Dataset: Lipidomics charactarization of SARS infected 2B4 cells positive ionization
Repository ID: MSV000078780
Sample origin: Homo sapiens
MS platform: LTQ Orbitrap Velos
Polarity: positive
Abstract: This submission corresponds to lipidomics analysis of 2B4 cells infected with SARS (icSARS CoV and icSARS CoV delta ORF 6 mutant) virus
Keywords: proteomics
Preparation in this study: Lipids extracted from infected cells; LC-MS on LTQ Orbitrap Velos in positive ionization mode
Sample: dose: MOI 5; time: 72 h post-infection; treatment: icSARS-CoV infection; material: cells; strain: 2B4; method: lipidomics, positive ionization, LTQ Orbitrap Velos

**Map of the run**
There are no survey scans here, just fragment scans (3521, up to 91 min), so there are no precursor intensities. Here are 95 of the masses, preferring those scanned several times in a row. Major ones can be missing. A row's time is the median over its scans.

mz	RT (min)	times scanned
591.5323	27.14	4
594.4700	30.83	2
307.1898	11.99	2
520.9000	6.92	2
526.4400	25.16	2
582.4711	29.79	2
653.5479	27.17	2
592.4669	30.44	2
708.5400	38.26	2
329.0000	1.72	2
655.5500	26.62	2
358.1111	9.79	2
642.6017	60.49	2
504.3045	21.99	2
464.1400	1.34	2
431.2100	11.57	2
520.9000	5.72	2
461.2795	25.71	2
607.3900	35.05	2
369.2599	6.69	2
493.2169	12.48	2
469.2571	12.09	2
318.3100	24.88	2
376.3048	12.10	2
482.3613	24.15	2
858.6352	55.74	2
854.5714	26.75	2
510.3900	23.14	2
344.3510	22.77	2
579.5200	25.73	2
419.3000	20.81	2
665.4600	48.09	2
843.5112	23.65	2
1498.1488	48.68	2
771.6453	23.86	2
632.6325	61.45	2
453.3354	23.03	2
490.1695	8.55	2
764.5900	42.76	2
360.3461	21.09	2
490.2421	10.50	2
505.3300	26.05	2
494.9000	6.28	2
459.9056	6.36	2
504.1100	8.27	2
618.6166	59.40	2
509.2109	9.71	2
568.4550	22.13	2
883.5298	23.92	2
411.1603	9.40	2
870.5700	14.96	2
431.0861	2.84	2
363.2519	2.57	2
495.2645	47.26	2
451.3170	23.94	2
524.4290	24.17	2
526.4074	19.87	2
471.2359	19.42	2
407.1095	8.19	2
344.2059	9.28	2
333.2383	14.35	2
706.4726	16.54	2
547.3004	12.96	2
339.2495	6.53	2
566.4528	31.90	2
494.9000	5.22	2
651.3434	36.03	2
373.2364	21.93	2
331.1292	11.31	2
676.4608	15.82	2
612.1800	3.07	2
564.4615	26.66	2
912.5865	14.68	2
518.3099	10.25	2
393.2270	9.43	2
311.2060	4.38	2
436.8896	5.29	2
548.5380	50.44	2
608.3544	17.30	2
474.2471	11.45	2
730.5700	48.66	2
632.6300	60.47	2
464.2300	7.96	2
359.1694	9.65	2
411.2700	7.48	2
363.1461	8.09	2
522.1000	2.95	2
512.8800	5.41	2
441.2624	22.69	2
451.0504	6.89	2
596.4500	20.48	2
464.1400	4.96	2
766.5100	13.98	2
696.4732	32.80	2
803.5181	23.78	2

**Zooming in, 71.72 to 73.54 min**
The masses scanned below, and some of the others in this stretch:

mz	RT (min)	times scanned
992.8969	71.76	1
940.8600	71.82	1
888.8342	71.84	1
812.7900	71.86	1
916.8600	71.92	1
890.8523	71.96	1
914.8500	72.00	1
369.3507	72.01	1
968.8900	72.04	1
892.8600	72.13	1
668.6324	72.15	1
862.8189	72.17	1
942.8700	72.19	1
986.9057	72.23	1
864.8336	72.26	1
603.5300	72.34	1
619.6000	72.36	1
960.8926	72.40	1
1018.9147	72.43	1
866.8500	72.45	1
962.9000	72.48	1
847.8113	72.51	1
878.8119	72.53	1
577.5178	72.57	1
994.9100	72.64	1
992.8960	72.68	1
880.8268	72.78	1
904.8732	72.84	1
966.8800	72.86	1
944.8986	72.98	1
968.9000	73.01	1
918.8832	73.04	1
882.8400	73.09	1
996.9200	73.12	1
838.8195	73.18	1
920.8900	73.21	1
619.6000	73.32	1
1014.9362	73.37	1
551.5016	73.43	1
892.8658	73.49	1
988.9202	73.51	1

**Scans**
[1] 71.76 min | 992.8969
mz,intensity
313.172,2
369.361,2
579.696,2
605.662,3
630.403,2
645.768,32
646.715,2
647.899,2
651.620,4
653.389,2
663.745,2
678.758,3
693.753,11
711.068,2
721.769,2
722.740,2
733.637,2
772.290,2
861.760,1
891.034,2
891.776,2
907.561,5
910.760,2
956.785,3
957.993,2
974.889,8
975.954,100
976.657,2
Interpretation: Best ion formula, uncertain: C65H118NO5+. Some main peaks are unassigned, so the spectrum may be mixed.

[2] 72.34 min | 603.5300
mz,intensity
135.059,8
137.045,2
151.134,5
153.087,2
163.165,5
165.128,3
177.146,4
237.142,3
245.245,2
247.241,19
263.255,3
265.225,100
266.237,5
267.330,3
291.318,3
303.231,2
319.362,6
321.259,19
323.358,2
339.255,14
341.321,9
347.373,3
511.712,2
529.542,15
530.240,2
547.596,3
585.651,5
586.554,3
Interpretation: Best ion formula, uncertain: C39H71O4+. A better scan would help confirm this.

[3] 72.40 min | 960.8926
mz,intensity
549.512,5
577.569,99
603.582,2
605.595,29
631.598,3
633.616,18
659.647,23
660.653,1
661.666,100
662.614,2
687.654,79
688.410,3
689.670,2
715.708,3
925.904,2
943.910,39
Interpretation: Ion formula C61H118NO6+; adduct and structure open. A better scan would help confirm this.

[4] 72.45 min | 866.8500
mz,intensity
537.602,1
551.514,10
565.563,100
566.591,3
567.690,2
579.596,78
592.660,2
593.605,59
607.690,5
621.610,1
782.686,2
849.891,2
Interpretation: Best ion formula, uncertain: C55H112NO5+. A better scan would help confirm this.

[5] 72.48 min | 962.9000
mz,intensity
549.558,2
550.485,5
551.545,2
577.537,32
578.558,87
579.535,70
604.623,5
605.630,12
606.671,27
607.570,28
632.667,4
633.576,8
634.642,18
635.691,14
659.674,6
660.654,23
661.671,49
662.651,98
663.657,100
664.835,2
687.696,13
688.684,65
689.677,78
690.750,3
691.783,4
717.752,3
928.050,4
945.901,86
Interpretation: Best ion formula, uncertain: C61H118NO6+. The selected precursor is its M+2 isotope peak.

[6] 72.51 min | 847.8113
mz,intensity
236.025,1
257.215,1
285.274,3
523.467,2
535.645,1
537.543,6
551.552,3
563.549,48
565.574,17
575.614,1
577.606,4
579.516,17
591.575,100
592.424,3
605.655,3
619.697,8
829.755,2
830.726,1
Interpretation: Best ion formula, uncertain: C55H107O5+.

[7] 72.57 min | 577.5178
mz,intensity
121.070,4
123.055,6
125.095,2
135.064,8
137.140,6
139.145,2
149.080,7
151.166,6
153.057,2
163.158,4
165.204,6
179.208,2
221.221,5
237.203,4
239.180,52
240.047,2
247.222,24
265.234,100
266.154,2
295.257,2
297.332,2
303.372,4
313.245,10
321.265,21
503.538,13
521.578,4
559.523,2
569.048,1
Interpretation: Ion formula C37H69O4+; adduct and structure open. A better scan would help confirm this.

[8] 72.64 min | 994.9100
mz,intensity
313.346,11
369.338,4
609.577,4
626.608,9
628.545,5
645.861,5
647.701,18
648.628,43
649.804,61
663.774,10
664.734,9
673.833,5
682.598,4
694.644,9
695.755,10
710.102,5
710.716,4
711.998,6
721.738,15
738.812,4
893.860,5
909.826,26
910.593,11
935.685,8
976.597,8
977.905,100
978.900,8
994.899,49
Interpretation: Best ion formula, uncertain: C65H120NO5+. Another ion of the same compound would help confirm this.

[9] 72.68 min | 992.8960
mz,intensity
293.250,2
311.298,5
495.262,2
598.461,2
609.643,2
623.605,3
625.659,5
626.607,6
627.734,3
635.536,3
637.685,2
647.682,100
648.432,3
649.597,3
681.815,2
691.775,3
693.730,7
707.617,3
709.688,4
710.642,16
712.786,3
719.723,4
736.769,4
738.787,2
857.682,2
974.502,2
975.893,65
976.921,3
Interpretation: Best ion formula, uncertain: C65H118NO5+. A better scan would help confirm this.

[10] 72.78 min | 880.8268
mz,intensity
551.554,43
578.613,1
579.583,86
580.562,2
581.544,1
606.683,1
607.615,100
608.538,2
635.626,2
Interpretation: Best ion formula, uncertain: C55H110NO6+.

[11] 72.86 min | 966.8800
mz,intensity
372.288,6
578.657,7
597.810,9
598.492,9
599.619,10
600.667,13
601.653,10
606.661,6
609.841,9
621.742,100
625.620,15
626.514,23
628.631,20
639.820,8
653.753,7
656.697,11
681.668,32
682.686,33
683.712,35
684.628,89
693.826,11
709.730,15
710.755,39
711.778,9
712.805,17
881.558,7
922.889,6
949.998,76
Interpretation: Best ion formula, uncertain: C61H117NNaO5+. Another ion of the same compound would help confirm this.

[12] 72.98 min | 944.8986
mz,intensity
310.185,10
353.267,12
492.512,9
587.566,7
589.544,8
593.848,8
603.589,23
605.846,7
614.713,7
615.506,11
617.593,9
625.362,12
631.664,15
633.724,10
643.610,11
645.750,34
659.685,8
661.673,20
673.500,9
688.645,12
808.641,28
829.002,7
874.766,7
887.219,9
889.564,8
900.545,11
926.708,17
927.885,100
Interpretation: Best ion formula, uncertain: C61H118NO5+.

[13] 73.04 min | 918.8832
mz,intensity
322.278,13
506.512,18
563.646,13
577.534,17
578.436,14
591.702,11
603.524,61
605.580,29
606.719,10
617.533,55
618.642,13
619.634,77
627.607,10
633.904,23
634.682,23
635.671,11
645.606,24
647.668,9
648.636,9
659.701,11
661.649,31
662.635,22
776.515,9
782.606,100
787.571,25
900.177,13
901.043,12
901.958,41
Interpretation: Best ion formula, uncertain: C59H116NO5+.

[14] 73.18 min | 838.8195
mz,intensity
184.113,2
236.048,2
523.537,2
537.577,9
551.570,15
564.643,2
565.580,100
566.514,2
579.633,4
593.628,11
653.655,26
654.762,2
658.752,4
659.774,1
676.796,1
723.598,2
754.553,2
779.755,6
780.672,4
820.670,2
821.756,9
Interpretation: Best ion formula, uncertain: C53H108NO5+. A better scan would help confirm this.

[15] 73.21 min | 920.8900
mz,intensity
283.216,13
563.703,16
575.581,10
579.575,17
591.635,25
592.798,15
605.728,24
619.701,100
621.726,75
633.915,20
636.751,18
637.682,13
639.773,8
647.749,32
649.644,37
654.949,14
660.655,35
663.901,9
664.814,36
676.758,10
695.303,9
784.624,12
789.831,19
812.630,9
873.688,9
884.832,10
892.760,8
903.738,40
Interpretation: Best ion formula, uncertain: C59H116NO5+. The selected precursor is its M+2 isotope peak.

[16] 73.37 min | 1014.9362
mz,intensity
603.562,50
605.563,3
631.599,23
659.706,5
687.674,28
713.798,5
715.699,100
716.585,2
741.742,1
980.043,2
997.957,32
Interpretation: Best ion formula, uncertain: C65H124NO6+. A better scan would help confirm this.

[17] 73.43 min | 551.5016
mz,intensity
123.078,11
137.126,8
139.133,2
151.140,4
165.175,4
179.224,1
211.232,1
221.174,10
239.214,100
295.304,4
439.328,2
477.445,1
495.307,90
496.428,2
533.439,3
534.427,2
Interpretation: Best ion formula, uncertain: C35H67O4+. A better scan would help confirm this.

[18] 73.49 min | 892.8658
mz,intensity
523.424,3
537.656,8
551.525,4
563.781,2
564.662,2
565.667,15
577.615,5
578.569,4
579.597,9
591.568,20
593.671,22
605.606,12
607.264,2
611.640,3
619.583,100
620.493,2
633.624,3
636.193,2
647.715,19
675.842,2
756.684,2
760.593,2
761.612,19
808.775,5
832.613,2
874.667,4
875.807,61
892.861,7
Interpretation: Best ion formula, uncertain: C57H114NO5+. Some main peaks are unassigned, so the spectrum may be mixed.

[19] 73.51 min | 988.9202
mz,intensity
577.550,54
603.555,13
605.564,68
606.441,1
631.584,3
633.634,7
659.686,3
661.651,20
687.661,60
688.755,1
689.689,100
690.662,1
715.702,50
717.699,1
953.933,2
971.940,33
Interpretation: Best ion formula, uncertain: C63H122NO6+.

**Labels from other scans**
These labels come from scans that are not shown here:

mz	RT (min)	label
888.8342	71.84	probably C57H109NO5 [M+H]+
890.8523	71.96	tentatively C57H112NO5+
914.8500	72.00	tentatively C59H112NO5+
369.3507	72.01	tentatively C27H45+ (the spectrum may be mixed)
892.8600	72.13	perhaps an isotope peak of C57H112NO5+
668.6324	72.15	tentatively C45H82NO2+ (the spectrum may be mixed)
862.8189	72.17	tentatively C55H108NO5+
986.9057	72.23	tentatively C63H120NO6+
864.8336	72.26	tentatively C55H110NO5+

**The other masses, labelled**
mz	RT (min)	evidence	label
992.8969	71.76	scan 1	tentatively C65H118NO5+ (the spectrum may be mixed)
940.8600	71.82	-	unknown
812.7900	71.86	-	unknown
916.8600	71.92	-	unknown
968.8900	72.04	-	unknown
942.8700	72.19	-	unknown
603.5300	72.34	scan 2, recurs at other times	tentatively C39H71O4+ (perhaps background, or a peak's tail)
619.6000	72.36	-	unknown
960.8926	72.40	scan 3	probably C61H118NO6+
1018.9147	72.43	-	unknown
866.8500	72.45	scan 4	tentatively C55H112NO5+
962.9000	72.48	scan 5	perhaps an isotope peak of C61H118NO6+
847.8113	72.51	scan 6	tentatively C55H107O5+
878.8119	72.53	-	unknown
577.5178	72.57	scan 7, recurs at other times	probably C37H69O4+ (perhaps background, or a peak's tail)
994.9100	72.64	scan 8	tentatively C65H120NO5+
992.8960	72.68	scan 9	tentatively C65H118NO5+
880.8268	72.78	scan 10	tentatively C55H110NO6+
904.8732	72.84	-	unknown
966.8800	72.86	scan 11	tentatively C61H117NNaO5+
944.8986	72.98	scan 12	tentatively C61H118NO5+
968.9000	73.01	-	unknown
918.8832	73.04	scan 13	tentatively C59H116NO5+
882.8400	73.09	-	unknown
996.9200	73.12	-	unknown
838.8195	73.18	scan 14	tentatively C53H108NO5+
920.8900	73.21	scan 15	perhaps an isotope peak of C59H116NO5+
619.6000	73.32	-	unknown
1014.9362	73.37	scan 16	tentatively C65H124NO6+
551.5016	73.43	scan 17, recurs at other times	tentatively C35H67O4+ (perhaps background, or a peak's tail)
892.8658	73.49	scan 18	tentatively C57H114NO5+ (the spectrum may be mixed)
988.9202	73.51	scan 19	tentatively C63H122NO6+